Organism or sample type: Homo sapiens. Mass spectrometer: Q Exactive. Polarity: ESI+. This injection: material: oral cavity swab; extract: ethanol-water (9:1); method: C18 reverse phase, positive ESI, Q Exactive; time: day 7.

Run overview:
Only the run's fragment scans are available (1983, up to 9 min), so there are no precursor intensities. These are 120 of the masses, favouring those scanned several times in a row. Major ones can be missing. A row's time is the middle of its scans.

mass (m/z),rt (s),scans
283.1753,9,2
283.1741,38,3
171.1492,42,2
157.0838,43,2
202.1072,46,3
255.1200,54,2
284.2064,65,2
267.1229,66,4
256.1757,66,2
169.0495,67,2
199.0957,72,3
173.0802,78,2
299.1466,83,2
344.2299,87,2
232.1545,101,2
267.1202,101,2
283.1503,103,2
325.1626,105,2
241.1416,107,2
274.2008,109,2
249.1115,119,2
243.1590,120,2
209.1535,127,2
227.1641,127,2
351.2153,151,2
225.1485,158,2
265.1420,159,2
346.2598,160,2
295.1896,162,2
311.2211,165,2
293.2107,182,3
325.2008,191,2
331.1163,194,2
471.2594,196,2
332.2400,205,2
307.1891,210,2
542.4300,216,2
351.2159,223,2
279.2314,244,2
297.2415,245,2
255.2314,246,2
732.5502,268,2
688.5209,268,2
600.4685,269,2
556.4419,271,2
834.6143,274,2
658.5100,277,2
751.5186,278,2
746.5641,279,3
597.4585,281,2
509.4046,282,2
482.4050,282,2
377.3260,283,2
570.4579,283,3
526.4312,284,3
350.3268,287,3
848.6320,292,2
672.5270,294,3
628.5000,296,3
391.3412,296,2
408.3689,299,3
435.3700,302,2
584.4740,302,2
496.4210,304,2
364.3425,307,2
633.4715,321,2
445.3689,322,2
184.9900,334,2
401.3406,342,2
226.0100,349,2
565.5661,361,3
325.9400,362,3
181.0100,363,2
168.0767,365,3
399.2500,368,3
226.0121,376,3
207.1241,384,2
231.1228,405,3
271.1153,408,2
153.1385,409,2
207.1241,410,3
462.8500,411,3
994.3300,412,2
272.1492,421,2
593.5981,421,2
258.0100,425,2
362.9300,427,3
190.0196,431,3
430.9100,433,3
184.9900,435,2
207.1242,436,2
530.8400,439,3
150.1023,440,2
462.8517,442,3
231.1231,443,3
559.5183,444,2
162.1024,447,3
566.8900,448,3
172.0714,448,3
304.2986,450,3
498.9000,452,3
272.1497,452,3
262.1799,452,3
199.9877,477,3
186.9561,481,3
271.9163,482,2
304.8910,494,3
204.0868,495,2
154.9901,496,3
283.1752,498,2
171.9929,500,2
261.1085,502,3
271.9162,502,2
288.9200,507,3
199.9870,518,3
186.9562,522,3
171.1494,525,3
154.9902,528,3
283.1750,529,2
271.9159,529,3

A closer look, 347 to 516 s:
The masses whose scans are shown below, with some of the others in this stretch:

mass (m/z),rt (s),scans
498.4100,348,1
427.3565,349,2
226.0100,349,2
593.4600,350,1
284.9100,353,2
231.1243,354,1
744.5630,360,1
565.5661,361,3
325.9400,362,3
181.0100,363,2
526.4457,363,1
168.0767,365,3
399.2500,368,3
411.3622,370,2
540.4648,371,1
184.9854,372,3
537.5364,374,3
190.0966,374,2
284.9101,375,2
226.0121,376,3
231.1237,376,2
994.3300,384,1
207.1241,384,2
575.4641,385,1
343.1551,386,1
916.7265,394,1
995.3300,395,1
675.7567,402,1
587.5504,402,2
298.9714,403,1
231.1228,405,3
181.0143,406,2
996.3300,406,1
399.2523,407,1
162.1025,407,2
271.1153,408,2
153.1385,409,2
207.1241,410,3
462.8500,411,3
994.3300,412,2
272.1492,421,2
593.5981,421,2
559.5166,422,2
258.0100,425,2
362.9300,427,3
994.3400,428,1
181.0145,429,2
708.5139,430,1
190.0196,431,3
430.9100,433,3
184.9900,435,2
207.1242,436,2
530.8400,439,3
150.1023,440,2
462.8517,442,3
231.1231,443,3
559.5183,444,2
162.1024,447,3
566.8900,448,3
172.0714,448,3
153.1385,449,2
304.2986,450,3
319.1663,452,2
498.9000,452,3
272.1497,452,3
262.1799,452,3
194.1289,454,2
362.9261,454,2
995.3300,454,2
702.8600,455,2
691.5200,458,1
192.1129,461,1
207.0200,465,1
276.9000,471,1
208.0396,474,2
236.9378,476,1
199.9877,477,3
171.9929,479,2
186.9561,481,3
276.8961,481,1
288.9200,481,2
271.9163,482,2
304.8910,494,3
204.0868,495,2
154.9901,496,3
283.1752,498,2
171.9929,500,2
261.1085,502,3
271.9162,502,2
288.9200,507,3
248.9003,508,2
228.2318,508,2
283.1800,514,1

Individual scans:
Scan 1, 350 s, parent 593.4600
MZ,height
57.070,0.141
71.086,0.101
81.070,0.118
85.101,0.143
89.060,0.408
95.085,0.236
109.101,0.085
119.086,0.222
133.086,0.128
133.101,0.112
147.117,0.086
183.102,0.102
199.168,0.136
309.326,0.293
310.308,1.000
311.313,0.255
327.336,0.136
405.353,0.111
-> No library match. No confident formula. By mass alone: 147.117 C11H15+, 133.101 C10H13+, 119.086 C9H11+, 109.101 C8H13+, 95.085 C7H11+, 89.060 C4H9O2+, 85.101 C6H13+, 81.070 C6H9+, 71.086 C5H11+, 57.070 C4H9+.

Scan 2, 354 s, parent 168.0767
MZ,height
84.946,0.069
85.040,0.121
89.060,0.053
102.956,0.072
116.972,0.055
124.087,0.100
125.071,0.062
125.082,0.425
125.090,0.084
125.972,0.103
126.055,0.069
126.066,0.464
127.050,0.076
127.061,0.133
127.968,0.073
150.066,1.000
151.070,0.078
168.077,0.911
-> Likely formula C7H9N3O2 ([M+H]+, ion C7H10N3O2+).
Peaks:
85.040 = C3H5N2O+
124.087 = C6H10N3+
125.071 = C6H9N2O+
126.055 = C6H8NO2+
126.066 = C5H8N3O+
127.050 = C5H7N2O2+
150.066 = C7H8N3O+
168.077 = C7H10N3O2+ precursor

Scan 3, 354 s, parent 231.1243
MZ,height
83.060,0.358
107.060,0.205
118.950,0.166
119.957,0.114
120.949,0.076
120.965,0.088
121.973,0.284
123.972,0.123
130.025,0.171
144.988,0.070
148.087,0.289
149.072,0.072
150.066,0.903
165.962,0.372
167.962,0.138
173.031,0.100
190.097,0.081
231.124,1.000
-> Likely formula C12H14N4O ([M+H]+, ion C12H15N4O+). This scan alone may not settle the call.
Peaks:
83.060 = C4H7N2+
107.060 = C6H7N2+
148.087 = C8H10N3+
149.072 = C8H9N2O+
150.066 = C7H8N3O+
190.097 = C10H12N3O+
231.124 = C12H15N4O+ precursor

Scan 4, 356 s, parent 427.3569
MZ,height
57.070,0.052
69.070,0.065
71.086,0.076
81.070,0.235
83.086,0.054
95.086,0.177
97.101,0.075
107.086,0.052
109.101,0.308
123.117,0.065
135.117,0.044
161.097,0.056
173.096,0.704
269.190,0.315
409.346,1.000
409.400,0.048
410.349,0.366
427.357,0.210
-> Likely formula C29H46O2 ([M+H]+, ion C29H47O2+). Class: Steroids and steroid derivatives.
Peaks:
57.070 = C4H9+
69.070 = C5H9+
71.086 = C5H11+
81.070 = C6H9+
83.086 = C6H11+
95.086 = C7H11+
97.101 = C7H13+
107.086 = C8H11+
109.101 = C8H13+
123.117 = C9H15+
135.117 = C10H15+
161.097 = C11H13O+
173.096 = C12H13O+
269.190 = C19H25O+
409.346 = C29H45O+
427.357 = C29H47O2+ precursor

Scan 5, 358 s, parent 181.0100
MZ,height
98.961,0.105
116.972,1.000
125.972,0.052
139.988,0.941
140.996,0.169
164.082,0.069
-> Reads as inorganic or metal-containing ion. This scan alone may not settle the call.

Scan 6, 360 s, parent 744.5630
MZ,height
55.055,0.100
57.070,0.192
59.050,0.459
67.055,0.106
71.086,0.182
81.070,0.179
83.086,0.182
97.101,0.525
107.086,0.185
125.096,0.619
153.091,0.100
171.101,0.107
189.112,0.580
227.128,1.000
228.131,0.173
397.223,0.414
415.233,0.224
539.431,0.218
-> Tentative composition C41H78NO10+.
Peaks:
55.055 = C4H7+
57.070 = C4H9+
59.050 = C3H7O+
67.055 = C5H7+
71.086 = C5H11+
81.070 = C6H9+
83.086 = C6H11+
97.101 = C7H13+
107.086 = C8H11+
125.096 = C8H13O+
153.091 = C9H13O2+
171.101 = C9H15O3+
189.112 = C9H17O4+
227.128 = C12H19O4+
397.223 = C21H33O7+
415.233 = C21H35O8+
539.431 = C32H59O6+

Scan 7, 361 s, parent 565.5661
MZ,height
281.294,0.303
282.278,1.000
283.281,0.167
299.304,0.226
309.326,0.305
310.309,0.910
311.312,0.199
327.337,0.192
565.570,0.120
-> [M+H]+ of C36H72N2O2; probably N-[2-(hexadecanoylamino)ethyl]octadecanamide, CCCCCCCCCCCCCCCCCC(=O)NCCNC(=O)CCCCCCCCCCCCCCC or a near isomer.
Peaks:
281.294 = C18H37N2+
282.278 = C18H36NO+
299.304 = C18H39N2O+
309.326 = C20H41N2+
310.309 = C20H40NO+
327.337 = C20H43N2O+
565.570 = C36H73N2O2+ precursor

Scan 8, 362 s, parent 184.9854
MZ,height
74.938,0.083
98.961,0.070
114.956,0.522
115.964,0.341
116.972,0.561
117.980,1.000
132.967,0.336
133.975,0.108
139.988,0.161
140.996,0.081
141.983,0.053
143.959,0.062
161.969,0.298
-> Reads as inorganic or metal-containing ion.

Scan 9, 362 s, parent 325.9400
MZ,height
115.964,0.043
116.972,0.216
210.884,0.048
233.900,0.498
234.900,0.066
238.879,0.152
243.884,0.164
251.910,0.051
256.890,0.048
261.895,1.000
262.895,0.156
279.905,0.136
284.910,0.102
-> Reads as inorganic or metal-containing ion.

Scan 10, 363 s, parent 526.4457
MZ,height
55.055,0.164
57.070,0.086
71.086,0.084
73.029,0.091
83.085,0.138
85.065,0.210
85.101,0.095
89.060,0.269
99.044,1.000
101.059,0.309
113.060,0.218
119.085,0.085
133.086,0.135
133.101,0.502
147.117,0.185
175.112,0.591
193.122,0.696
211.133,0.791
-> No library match. No confident formula. By mass alone: 147.117 C11H15+, 133.101 C10H13+, 119.085 C9H11+, 89.060 C4H9O2+, 85.101 C6H13+, 83.085 C6H11+, 73.029 C3H5O2+, 71.086 C5H11+, 57.070 C4H9+, 55.055 C4H7+.

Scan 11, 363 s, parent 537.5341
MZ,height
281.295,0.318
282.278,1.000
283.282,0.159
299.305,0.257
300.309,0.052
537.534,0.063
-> [M+H]+ of C34H68N2O2; a weak lead is N-[2-(hexadecanoylamino)ethyl]hexadecanamide, CCCCCCCCCCCCCCCC(=O)NCCNC(=O)CCCCCCCCCCCCCCC or something close to it. Class: Fatty Acyls.
Peaks:
281.295 = C18H37N2+
282.278 = C18H36NO+
299.305 = C18H39N2O+
537.534 = C34H69N2O2+ precursor

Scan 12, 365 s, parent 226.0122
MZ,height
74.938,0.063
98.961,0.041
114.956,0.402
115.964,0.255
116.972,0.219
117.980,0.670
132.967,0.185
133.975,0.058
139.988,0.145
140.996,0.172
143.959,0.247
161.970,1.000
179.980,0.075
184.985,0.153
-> Reads as inorganic or metal-containing ion.

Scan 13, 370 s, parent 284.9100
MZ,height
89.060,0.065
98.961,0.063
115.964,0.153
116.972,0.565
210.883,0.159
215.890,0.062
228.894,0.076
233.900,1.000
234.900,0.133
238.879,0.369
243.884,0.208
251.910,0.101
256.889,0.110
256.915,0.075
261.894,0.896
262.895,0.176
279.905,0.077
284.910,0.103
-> Reads as inorganic or metal-containing ion.

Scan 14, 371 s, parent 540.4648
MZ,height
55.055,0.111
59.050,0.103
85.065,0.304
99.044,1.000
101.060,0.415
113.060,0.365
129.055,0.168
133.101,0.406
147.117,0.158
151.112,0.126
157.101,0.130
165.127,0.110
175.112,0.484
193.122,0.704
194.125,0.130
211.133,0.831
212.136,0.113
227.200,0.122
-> Tentative composition C32H62NO5+.
Peaks:
55.055 = C4H7+
59.050 = C3H7O+
85.065 = C5H9O+
99.044 = C5H7O2+
101.060 = C5H9O2+
113.060 = C6H9O2+
129.055 = C6H9O3+
133.101 = C10H13+
147.117 = C11H15+
151.112 = C10H15O+
157.101 = C12H13+
165.127 = C11H17O+
175.112 = C12H15O+
193.122 = C12H17O2+
211.133 = C12H19O3+
227.200 = C14H27O2+

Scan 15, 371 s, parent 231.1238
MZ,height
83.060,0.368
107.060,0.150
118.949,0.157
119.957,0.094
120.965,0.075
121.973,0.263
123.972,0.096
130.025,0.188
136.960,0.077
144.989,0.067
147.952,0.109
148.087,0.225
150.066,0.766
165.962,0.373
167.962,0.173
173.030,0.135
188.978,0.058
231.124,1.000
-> Composition C12H15N4O+; not identified further. This scan alone may not settle the call.

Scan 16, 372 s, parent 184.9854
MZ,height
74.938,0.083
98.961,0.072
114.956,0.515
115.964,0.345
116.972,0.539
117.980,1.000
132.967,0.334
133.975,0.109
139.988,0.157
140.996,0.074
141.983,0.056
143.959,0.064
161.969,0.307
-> Reads as inorganic or metal-containing ion.

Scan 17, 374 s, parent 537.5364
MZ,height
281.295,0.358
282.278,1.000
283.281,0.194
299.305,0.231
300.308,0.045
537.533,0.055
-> [M+H]+ of C34H68N2O2; a weak lead is N-[2-(hexadecanoylamino)ethyl]hexadecanamide, CCCCCCCCCCCCCCCC(=O)NCCNC(=O)CCCCCCCCCCCCCCC or something close to it. Class: Fatty Acyls.
Peaks:
281.295 = C18H37N2+
282.278 = C18H36NO+
299.305 = C18H39N2O+
537.533 = C34H69N2O2+ precursor

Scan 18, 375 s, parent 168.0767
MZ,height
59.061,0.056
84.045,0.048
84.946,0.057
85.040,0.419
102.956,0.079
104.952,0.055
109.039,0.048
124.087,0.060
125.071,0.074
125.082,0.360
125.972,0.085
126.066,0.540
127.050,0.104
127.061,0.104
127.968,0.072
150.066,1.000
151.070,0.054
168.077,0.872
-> Likely formula C7H9N3O2 ([M+H]+, ion C7H10N3O2+).
Peaks:
59.061 = C2H7N2+
84.045 = C4H6NO+
85.040 = C3H5N2O+
109.039 = C5H5N2O+
124.087 = C6H10N3+
125.071 = C6H9N2O+
126.066 = C5H8N3O+
127.050 = C5H7N2O2+
150.066 = C7H8N3O+
168.077 = C7H10N3O2+ precursor

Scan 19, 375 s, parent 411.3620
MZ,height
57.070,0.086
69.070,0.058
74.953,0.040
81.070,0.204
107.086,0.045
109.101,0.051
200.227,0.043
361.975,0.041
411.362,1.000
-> Tentative composition C29H47O+.
Peaks:
57.070 = C4H9+
69.070 = C5H9+
81.070 = C6H9+
107.086 = C8H11+
109.101 = C8H13+
411.362 = C29H47O+ precursor
Candidates, with the chance of each:
CCC(C=CC(C)C1CCC2C3CC(=O)C4=CCCCC4(C)C3CCC12C)C(C)C as [M+H]+, p=27%
CCC(C=CC(C)C1CCC2C3CC(=O)C45CC4CCC5(C)C3CCC12C)C(C)C as [M+H]+, p=18%
CCC(C=CC(C)C1CCC2C3CC(=O)C4CC=CCC4(C)C3CCC12C)C(C)C as [M+H]+, p=13%
CCC(C=CC(C)C1CCC2C3CC=C4CC(O)CCC4(C)C3C(O)CC12C)C(C)C as [M+H-H2O]+, p=5%
none of these, p=37%

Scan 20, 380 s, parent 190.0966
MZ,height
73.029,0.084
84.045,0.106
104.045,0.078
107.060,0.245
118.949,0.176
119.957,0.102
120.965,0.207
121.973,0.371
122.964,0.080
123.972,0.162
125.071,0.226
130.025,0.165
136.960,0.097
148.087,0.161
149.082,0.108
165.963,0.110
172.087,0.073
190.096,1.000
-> Likely formula C10H11N3O ([M+H]+, ion C10H12N3O+).

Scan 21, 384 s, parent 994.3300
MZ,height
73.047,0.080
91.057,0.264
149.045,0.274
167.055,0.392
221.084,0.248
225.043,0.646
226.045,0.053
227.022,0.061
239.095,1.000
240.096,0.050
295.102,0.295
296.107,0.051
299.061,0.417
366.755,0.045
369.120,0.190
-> Reads as siloxane background ion.

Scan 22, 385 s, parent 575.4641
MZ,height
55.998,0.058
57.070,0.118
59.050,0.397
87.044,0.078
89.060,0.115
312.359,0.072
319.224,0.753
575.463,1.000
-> Likely formula C34H64O5 ([M+Na]+, ion C34H64NaO5+). This ion alone may not settle the call.
Peaks:
57.070 = C4H9+
59.050 = C3H7O+
87.044 = C4H7O2+
319.224 = C18H32NaO3+
575.463 = C34H64NaO5+ precursor

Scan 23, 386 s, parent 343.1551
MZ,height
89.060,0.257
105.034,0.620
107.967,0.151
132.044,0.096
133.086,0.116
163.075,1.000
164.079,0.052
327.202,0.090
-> [M+H]+ of C20H22O5; best candidate, uncertain: Di(propylene glycol) dibenzoate, CC(COCC(C)OC(=O)c1ccccc1)OC(=O)c1ccccc1. Class: Benzene and substituted derivatives.
Peaks:
105.034 = C7H5O+
163.075 = C10H11O2+
Candidates for C20H22O5 [M+H]+, with the chance of each:
Di(propylene glycol) dibenzoate, CC(COCC(C)OC(=O)c1ccccc1)OC(=O)c1ccccc1, p=58%
2-(2-benzoyloxypropoxy)propyl benzoate, CC(COC(=O)c1ccccc1)OCC(C)OC(=O)c1ccccc1, p=11%
3-(3-benzoyloxypropoxy)propyl benzoate, O=C(OCCCOCCCOC(=O)c1ccccc1)c1ccccc1, p=10%
2-(1-benzoyloxypropan-2-yloxy)propyl benzoate, CC(COC(=O)c1ccccc1)OC(C)COC(=O)c1ccccc1, p=9%
none of these, p=12%

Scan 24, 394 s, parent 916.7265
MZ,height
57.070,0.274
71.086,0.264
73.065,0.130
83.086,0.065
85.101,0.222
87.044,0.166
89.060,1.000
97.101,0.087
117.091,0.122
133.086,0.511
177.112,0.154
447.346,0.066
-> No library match. No confident formula. By mass alone: 97.101 C7H13+, 89.060 C4H9O2+, 87.044 C4H7O2+, 85.101 C6H13+, 83.086 C6H11+, 73.065 C4H9O+, 71.086 C5H11+, 57.070 C4H9+.

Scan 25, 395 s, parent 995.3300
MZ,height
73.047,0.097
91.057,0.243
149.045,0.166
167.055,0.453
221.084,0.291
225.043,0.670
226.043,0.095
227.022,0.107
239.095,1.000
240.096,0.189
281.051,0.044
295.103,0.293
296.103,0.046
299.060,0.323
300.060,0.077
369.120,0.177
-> Reads as siloxane background ion.

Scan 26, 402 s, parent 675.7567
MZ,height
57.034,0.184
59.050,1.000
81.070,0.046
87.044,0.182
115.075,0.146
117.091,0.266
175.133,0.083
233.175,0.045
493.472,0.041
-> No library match. No confident formula. By mass alone: 87.044 C4H7O2+, 59.050 C3H7O+, 57.034 C3H5O+.

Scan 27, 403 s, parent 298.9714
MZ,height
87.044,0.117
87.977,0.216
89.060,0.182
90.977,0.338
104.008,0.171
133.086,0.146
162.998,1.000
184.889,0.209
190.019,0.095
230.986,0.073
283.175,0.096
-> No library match. No confident formula. By mass alone: 89.060 C4H9O2+, 87.044 C4H7O2+.

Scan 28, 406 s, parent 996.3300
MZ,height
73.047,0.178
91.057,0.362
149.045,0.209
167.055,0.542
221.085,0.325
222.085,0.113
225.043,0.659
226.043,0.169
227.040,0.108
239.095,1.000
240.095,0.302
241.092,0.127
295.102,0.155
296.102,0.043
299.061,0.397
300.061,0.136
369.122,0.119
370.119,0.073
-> Reads as siloxane background ion.

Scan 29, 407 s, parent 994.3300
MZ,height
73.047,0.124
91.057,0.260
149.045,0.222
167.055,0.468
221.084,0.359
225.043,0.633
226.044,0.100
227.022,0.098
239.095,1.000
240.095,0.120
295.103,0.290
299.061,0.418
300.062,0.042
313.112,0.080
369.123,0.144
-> Reads as siloxane background ion.

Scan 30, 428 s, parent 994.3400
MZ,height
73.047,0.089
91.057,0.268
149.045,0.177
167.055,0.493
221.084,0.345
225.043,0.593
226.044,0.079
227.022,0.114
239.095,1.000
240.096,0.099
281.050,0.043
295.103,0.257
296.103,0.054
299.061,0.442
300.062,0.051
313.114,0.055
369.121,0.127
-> Reads as siloxane background ion.

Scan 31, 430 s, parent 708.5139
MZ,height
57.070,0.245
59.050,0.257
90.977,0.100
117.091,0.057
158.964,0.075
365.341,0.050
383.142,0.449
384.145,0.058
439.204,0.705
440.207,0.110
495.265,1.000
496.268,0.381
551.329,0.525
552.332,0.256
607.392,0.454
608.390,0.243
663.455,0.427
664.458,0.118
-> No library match. No confident formula. Losses from the precursor: C2H7N to 663.455. By mass alone: 59.050 C3H7O+, 57.070 C4H9+.

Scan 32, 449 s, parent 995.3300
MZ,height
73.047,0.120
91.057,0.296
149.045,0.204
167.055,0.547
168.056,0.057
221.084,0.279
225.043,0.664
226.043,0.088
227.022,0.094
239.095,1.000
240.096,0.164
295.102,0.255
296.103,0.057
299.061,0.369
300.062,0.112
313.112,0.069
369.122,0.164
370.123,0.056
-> Reads as siloxane background ion.

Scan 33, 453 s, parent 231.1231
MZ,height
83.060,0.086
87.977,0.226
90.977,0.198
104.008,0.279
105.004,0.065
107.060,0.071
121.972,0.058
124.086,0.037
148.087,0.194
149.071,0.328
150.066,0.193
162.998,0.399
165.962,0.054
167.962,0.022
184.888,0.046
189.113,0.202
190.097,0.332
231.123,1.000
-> Composition C12H15N4O+; not identified further. This scan alone may not settle the call.
Peaks:
83.060 = C4H7N2+
107.060 = C6H7N2+
124.086 = C6H10N3+
148.087 = C8H10N3+
149.071 = C8H9N2O+
150.066 = C7H8N3O+
189.113 = C10H13N4+
190.097 = C10H12N3O+
231.123 = C12H15N4O+ precursor

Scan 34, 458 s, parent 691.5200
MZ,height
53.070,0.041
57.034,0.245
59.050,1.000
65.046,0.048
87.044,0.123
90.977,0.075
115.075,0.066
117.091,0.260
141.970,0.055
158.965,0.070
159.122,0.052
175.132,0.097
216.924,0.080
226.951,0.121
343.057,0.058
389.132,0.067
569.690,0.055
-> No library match. No confident formula. By mass alone: 87.044 C4H7O2+, 59.050 C3H7O+, 57.034 C3H5O+.

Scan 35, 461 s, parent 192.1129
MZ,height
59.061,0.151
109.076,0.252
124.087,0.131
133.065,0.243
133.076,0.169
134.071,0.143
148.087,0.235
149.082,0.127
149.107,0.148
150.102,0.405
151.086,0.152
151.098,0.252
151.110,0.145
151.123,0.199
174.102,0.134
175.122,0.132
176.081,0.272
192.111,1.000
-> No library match. No confident formula. Losses from the precursor: H2O to 174.102, C2H2O to 150.102, HNCO to 149.107. By mass alone: 149.107 C9H13N2+, 148.087 C8H10N3+, 134.071 C7H8N3+, 133.076 C8H9N2+, 109.076 C6H9N2+, 59.061 C2H7N2+.

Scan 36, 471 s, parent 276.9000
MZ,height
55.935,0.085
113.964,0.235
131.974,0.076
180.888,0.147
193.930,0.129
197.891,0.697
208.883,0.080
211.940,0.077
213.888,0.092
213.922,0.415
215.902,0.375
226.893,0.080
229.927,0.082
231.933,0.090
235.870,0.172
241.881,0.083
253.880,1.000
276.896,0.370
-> Reads as inorganic or metal-containing ion.

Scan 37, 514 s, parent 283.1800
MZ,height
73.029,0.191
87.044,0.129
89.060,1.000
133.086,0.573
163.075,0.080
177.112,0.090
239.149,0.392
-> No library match. No confident formula. By mass alone: 89.060 C4H9O2+, 73.029 C3H5O2+.

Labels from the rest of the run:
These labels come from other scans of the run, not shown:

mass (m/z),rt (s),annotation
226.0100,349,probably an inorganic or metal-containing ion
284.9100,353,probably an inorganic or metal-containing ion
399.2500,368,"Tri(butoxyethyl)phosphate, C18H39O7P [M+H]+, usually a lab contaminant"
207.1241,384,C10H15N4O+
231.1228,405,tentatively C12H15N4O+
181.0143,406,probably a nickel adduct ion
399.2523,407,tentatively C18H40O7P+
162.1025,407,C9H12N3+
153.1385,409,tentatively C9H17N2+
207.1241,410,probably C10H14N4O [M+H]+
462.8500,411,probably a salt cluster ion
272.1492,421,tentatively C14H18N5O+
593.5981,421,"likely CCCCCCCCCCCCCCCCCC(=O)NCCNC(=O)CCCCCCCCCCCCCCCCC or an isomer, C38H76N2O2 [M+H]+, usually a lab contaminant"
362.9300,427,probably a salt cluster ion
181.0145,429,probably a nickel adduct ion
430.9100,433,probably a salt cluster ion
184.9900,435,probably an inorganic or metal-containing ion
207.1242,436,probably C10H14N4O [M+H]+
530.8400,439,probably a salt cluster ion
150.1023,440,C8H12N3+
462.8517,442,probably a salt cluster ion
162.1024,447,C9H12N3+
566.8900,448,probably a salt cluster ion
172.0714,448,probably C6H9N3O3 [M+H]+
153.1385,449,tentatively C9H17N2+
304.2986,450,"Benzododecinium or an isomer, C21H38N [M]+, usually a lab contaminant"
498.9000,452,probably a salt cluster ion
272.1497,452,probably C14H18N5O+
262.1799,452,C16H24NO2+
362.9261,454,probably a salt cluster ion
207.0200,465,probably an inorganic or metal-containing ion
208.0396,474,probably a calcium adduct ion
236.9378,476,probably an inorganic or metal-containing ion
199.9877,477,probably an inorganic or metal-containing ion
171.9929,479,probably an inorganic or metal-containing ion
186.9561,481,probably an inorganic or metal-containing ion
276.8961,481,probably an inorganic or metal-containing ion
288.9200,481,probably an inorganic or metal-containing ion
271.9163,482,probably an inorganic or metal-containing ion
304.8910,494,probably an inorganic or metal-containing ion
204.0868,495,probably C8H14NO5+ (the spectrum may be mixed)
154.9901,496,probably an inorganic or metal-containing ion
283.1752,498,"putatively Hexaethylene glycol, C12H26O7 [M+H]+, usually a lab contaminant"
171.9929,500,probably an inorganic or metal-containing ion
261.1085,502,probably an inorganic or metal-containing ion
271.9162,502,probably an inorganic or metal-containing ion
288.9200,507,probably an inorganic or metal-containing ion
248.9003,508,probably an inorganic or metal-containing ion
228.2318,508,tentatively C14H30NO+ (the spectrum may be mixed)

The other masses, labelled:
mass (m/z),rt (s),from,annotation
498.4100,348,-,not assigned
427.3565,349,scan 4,probably C29H46O2 [M+H]+
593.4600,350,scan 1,not assigned
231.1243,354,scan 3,probably C12H14N4O [M+H]+
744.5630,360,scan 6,tentatively C41H78NO10+
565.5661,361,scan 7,"likely N-[2-(hexadecanoylamino)ethyl]octadecanamide or an isomer, C36H72N2O2 [M+H]+, usually a lab contaminant"
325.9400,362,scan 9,probably an inorganic or metal-containing ion
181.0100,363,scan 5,probably an inorganic or metal-containing ion
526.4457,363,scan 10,not assigned
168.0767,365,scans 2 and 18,probably C7H9N3O2 [M+H]+
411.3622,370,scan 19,tentatively C29H47O+
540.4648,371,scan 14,tentatively C32H62NO5+
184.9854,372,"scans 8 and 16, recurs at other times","probably an inorganic or metal-containing ion (perhaps background, or a peak's tail)"
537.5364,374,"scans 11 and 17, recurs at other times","tentatively N-[2-(hexadecanoylamino)ethyl]hexadecanamide or an isomer, C34H68N2O2 [M+H]+, usually a lab contaminant (perhaps background, or a peak's tail)"
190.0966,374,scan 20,probably C10H11N3O [M+H]+
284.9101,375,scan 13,probably an inorganic or metal-containing ion
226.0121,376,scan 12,probably an inorganic or metal-containing ion
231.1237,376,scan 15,probably C12H15N4O+
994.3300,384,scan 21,probably a siloxane background ion
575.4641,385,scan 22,probably C34H64O5 [M+Na]+
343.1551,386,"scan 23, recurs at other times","tentatively Di(propylene glycol) dibenzoate, C20H22O5 [M+H]+, usually a lab contaminant (perhaps background, or a peak's tail)"
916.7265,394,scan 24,not assigned
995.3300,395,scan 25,probably a siloxane background ion
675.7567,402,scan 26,not assigned
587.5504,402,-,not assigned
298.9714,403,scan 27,not assigned
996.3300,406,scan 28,probably a siloxane background ion
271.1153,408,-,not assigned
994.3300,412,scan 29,probably a siloxane background ion
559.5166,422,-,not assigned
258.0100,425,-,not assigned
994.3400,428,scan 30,probably a siloxane background ion
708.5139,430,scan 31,not assigned
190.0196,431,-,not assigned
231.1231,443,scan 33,probably C12H15N4O+
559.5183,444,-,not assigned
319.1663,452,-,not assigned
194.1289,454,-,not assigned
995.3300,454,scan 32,probably a siloxane background ion
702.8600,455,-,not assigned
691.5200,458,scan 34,not assigned
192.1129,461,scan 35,not assigned
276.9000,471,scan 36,probably an inorganic or metal-containing ion
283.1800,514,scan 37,not assigned